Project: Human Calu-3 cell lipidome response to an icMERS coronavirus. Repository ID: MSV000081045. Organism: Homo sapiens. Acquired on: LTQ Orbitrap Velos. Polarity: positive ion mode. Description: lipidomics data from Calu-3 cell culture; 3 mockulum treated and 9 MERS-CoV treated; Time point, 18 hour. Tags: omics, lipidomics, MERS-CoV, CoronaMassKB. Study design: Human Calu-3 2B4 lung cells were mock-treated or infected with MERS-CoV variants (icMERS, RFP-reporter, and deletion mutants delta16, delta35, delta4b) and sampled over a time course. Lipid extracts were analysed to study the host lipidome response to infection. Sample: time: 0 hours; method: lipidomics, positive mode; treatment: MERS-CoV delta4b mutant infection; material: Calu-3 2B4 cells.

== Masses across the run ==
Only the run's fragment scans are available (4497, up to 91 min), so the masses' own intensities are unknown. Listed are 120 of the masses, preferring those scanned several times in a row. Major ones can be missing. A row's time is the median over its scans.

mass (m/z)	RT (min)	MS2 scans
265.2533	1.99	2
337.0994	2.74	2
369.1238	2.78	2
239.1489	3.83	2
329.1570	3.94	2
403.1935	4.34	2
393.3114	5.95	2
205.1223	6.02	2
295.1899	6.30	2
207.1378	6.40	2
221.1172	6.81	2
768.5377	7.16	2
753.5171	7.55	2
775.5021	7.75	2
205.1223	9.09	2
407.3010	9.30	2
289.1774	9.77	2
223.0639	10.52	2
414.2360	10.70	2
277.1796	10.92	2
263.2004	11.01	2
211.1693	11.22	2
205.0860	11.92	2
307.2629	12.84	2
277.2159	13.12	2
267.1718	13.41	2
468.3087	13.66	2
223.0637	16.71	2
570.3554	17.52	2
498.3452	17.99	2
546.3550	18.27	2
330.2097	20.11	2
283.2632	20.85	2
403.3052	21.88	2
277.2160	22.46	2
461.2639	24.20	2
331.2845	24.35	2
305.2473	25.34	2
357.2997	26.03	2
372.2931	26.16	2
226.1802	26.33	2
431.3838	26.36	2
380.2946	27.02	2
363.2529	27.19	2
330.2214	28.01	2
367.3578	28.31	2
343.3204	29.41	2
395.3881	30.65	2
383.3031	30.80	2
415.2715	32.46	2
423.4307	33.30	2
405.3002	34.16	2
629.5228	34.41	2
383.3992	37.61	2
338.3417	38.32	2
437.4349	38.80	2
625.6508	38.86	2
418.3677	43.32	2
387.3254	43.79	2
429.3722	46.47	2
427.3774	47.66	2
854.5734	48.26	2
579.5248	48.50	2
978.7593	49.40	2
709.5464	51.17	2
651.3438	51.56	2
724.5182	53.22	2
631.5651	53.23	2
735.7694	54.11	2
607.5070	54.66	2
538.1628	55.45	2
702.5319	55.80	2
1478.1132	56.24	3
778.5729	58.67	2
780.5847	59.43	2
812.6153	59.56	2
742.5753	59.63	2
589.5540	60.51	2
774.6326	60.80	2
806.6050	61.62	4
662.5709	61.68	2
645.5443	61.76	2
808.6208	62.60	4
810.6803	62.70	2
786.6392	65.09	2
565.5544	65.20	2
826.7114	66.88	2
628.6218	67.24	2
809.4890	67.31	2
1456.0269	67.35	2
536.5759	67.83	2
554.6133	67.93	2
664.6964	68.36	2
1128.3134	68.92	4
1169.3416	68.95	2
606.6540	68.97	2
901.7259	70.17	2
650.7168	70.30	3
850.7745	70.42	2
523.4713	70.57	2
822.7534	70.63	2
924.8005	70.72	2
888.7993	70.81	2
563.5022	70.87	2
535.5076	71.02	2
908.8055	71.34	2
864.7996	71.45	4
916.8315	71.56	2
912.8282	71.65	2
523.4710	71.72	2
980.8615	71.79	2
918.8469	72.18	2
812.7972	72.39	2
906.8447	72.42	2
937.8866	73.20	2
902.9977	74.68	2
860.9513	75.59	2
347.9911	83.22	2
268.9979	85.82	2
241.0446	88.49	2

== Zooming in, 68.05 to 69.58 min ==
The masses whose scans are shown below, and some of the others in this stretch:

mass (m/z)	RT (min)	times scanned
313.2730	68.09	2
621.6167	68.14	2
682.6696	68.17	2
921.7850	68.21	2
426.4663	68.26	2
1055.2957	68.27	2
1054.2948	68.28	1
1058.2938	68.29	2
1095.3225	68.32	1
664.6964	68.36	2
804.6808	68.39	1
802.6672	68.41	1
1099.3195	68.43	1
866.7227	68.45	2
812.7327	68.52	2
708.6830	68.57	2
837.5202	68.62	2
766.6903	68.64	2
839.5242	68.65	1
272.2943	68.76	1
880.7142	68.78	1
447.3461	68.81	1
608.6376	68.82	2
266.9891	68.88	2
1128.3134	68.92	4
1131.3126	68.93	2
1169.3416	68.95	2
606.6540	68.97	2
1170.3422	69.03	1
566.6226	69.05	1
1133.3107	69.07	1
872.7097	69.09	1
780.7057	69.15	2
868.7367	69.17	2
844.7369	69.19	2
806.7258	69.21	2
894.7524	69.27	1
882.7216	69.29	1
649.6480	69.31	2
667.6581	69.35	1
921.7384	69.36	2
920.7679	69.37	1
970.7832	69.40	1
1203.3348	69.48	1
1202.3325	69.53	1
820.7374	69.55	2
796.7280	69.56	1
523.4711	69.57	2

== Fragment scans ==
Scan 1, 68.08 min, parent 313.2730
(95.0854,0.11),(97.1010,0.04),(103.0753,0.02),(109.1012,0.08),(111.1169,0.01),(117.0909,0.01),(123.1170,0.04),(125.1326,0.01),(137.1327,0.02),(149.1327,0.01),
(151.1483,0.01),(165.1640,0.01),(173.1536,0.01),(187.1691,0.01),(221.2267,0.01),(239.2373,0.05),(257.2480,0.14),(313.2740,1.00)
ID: The ion is C19H37O3+. Estimated probability 1.00. Likely class: Glycerolipids.
Peaks:
  95.0854 = C7H11+
  97.1010 = C7H13+
  103.0753 = C5H11O2+
  109.1012 = C8H13+
  111.1169 = C8H15+
  117.0909 = C6H13O2+ loss of C13H24O
  123.1170 = C9H15+ loss of C10H22O3
  137.1327 = C10H17+ loss of C9H20O3
  151.1483 = C11H19+ loss of C8H18O3
  165.1640 = C12H21+ loss of C7H16O3
  187.1691 = C11H23O2+ loss of C8H14O
  221.2267 = C16H29+ loss of C3H8O3
  239.2373 = C16H31O+ loss of C3H6O2
  257.2480 = C16H33O2+ loss of C3H4O
  313.2740 = precursor

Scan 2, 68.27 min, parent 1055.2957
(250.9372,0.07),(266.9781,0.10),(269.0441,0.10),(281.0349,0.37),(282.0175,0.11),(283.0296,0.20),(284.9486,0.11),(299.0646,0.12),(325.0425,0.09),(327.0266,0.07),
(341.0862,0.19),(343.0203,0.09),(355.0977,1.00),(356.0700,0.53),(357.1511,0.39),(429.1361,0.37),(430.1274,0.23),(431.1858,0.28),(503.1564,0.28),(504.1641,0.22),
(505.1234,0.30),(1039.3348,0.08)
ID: Likely siloxane background ion. A better scan would help confirm this. Estimated probability 0.93.

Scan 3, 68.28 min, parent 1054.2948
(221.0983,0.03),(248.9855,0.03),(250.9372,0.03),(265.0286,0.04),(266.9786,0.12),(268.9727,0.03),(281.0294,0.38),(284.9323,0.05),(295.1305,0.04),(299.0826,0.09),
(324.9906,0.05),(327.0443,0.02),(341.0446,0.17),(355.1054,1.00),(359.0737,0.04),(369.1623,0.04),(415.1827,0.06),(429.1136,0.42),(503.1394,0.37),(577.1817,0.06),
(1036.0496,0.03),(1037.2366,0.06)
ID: Likely siloxane background ion. A better scan would help confirm this. Estimated probability 0.93.

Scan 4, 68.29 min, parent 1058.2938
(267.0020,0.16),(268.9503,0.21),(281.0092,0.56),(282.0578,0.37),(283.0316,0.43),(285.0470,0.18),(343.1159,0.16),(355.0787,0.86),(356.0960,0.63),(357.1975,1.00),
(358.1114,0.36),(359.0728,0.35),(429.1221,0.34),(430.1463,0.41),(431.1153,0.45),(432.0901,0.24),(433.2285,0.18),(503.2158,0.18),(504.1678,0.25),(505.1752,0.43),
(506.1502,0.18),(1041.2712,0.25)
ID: Likely siloxane background ion. A better scan would help confirm this. Estimated probability 0.93.

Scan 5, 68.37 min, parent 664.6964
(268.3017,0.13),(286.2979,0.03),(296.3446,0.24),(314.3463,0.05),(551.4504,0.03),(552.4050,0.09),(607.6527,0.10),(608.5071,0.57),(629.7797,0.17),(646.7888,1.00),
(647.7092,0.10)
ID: The ion is C44H90NO2+. A better scan would help confirm this. Some main peaks are unassigned, so the spectrum may be mixed.

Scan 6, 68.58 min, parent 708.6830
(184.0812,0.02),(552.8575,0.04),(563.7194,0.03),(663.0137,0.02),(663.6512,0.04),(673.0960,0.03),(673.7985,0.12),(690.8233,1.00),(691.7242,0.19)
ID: Ion formula probably C45H90NO4+. A better scan would help confirm this. Some main peaks are unassigned, so the spectrum may be mixed.

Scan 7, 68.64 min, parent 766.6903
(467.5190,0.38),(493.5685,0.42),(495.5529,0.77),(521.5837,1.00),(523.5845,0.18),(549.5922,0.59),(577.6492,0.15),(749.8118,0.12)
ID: The ion is C47H92NO6+. A better scan would help confirm this.

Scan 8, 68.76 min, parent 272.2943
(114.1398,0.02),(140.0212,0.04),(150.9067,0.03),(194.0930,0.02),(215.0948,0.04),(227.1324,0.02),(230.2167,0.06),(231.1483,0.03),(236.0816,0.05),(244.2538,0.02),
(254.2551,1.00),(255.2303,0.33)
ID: Ion formula probably C17H38NO+. A better scan would help confirm this. Some main peaks are unassigned, so the spectrum may be mixed.

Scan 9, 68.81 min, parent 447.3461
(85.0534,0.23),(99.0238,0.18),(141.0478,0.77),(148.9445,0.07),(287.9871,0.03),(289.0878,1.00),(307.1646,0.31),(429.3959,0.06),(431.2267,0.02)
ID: The ion is C28H47O4+. A better scan would help confirm this. Some main peaks are unassigned, so the spectrum may be mixed.

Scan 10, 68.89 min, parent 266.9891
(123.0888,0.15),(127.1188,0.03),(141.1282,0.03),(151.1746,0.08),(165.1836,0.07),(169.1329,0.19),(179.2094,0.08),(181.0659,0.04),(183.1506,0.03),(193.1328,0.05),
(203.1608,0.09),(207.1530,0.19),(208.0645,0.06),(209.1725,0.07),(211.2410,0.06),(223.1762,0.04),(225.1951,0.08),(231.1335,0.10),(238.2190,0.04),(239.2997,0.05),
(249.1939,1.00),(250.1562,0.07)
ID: Likely inorganic or metal-containing ion. A better scan would help confirm this. Estimated probability 0.78.

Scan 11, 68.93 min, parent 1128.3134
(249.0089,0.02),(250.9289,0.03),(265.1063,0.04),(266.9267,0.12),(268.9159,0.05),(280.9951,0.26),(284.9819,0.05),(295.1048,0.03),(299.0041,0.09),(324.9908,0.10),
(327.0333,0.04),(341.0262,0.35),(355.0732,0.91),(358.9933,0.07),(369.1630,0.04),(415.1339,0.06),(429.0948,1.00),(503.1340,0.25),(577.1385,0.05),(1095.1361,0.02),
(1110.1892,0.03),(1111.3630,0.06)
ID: Likely siloxane background ion. A better scan would help confirm this. Estimated probability 0.93.

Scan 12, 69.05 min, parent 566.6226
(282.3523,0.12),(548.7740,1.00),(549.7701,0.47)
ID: The ion is C38H80NO+. A better scan would help confirm this.

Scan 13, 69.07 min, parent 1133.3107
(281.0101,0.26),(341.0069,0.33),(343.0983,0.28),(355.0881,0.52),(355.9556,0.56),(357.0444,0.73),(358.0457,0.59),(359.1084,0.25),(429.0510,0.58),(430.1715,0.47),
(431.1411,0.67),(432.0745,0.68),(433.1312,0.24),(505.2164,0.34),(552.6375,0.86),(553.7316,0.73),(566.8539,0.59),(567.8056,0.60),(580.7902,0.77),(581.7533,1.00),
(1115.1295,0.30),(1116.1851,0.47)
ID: Likely siloxane background ion. A better scan would help confirm this. Estimated probability 0.93.

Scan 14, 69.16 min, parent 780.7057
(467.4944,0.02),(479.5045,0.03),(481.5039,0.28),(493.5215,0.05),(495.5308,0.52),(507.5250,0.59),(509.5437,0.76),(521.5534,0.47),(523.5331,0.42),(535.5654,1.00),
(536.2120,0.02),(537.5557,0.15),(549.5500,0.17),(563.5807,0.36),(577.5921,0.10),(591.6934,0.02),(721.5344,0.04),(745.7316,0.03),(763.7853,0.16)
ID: The ion is C48H94NO6+. A better scan would help confirm this.

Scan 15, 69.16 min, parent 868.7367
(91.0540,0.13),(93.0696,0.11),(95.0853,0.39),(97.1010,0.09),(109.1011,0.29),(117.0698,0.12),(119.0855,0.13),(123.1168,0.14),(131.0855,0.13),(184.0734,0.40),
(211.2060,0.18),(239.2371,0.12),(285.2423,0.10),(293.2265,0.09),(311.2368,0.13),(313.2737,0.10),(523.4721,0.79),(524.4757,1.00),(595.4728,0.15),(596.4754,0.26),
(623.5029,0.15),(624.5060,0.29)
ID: Level 3: TG 52:6 | C55H94O6 | [M+NH4]+.
Peaks:
  91.0540 = C7H7+
  93.0696 = C7H9+
  95.0853 = C7H11+
  97.1010 = C7H13+
  109.1011 = C8H13+
  117.0698 = C9H9+
  119.0855 = C9H11+
  123.1168 = C9H15+
  131.0855 = C10H11+
  211.2060 = C14H27O+
  239.2371 = C16H31O+
  285.2423 = C17H33O3+
  293.2265 = C22H29+
  311.2368 = C22H31O+
  313.2737 = C19H37O3+
  523.4721 = C33H63O4+
  595.4728 = C39H63O4+
  623.5029 = C41H67O4+

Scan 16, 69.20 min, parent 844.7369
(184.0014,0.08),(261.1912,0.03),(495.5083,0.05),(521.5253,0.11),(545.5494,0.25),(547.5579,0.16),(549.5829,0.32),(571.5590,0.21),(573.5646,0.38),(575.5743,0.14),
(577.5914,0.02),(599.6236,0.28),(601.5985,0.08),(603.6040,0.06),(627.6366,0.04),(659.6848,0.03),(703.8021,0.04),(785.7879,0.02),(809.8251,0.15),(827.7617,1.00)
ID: Ion formula probably C53H98NO6+.

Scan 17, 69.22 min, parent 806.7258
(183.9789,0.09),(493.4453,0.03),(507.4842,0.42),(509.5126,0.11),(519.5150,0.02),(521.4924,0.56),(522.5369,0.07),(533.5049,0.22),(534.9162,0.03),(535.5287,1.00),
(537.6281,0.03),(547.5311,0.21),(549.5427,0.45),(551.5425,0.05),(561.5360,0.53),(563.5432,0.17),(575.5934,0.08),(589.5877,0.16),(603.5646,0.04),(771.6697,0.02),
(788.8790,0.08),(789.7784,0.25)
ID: Ion formula probably C50H96NO6+. A better scan would help confirm this.

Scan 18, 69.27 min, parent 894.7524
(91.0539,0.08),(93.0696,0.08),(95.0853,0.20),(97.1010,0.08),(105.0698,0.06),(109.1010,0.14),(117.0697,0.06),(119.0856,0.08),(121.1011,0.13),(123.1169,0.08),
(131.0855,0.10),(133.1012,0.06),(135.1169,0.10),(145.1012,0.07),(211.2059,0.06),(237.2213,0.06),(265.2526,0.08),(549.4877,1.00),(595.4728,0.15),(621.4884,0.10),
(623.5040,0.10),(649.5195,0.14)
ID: Level 3: TG 54:7 | C57H96O6 | [M+NH4]+.
Peaks:
  91.0539 = C7H7+
  93.0696 = C7H9+
  95.0853 = C7H11+
  97.1010 = C7H13+
  105.0698 = C8H9+
  109.1010 = C8H13+
  117.0697 = C9H9+
  119.0856 = C9H11+
  121.1011 = C9H13+
  123.1169 = C9H15+
  131.0855 = C10H11+
  133.1012 = C10H13+
  135.1169 = C10H15+
  145.1012 = C11H13+
  211.2059 = C14H27O+
  237.2213 = C16H29O+
  265.2526 = C18H33O+
  549.4877 = C35H65O4+
  595.4728 = C39H63O4+
  621.4884 = C41H65O4+
  623.5040 = C41H67O4+
  649.5195 = C43H69O4+

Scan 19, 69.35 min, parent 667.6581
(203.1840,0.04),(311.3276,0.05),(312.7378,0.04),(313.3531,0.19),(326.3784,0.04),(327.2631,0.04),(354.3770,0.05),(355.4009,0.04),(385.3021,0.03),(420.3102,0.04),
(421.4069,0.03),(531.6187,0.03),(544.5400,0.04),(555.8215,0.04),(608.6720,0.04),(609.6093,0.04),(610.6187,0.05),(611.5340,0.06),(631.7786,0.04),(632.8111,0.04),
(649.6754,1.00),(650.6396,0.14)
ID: Ion formula probably C43H87O4+. A better scan would help confirm this. Some main peaks are unassigned, so the spectrum may be mixed.

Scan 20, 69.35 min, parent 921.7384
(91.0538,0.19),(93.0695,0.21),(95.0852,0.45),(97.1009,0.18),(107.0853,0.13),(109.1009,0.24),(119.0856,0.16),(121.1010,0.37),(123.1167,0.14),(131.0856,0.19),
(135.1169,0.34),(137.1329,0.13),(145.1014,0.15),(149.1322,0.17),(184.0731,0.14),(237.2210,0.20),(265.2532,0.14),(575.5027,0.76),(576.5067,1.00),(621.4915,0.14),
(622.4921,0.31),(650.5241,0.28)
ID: Fragments with one fitting formula: 149.1322 C11H17+, 145.1014 C11H13+, 137.1329 C10H17+, 135.1169 C10H15+, 131.0856 C10H11+, 123.1167 C9H15+, 121.1010 C9H13+, 119.0856 C9H11+, 109.1009 C8H13+, 107.0853 C8H11+, 97.1009 C7H13+, 95.0852 C7H11+, 93.0695 C7H9+, 91.0538 C7H7+. Often a marker: 91.0538 (benzyl or tropylium); isomers are possible. No confident formula. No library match.

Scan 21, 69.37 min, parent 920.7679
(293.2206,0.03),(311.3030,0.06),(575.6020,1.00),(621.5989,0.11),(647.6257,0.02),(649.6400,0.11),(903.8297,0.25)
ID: Ion formula probably C59H102NO6+. Estimated probability 0.83.
Peaks:
  621.5989 = C44H77O+

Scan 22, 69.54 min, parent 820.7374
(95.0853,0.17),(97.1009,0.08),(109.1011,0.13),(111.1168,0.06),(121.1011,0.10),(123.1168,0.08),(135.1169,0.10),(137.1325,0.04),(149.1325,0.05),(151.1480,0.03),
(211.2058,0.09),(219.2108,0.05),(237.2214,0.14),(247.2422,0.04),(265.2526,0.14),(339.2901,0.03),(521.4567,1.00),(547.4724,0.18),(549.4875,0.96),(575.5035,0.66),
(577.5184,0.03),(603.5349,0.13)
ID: Level 3: TG 48:2 | C51H94O6 | [M+NH4]+. Only the total of carbons and double bonds is known.
Peaks:
  95.0853 = C7H11+
  97.1009 = C7H13+
  109.1011 = C8H13+
  111.1168 = C8H15+
  121.1011 = C9H13+
  123.1168 = C9H15+
  135.1169 = C10H15+
  137.1325 = C10H17+
  149.1325 = C11H17+
  211.2058 = C14H27O+
  219.2108 = C16H27+
  237.2214 = C16H29O+
  265.2526 = C18H33O+
  521.4567 = C33H61O4+
  547.4724 = C35H63O4+
  549.4875 = C35H65O4+
  575.5035 = C37H67O4+
  603.5349 = C39H71O4+

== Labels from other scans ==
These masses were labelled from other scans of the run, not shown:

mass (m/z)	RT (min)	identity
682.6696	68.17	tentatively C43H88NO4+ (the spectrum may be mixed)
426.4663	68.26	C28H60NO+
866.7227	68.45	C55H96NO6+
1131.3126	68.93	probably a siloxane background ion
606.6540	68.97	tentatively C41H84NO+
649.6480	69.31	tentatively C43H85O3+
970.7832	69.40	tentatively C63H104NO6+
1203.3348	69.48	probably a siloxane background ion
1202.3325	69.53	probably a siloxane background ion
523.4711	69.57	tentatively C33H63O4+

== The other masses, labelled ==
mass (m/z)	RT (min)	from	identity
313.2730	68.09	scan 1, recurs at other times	C19H37O3+ (perhaps background, or a peak's tail)
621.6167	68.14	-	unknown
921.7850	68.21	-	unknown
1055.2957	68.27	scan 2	probably a siloxane background ion
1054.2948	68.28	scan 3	probably a siloxane background ion
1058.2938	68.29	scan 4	probably a siloxane background ion
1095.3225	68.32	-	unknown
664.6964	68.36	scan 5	probably C44H90NO2+ (the spectrum may be mixed)
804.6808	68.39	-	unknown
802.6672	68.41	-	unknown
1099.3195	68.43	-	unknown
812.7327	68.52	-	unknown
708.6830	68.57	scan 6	tentatively C45H90NO4+ (the spectrum may be mixed)
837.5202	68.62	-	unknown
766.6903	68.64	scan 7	probably C47H92NO6+
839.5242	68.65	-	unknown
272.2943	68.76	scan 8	tentatively C17H38NO+ (the spectrum may be mixed)
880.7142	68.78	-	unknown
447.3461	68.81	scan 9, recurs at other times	probably C28H47O4+ (the spectrum may be mixed) (perhaps background, or a peak's tail)
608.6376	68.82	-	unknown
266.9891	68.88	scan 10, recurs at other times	probably an inorganic or metal-containing ion (perhaps background, or a peak's tail)
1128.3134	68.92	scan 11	probably a siloxane background ion
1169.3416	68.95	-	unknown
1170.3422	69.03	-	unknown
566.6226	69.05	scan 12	probably C38H80NO+
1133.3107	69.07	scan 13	probably a siloxane background ion
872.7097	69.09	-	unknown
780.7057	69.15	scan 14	probably C48H94NO6+
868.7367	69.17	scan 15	TG 52:6, C55H94O6 [M+NH4]+
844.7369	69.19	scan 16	tentatively C53H98NO6+
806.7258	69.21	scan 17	tentatively C50H96NO6+
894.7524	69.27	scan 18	TG 54:7, C57H96O6 [M+NH4]+
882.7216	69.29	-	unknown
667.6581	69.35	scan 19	tentatively C43H87O4+ (the spectrum may be mixed)
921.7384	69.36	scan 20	unknown
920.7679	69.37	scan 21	tentatively C59H102NO6+
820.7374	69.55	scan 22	TG 48:2, C51H94O6 [M+NH4]+
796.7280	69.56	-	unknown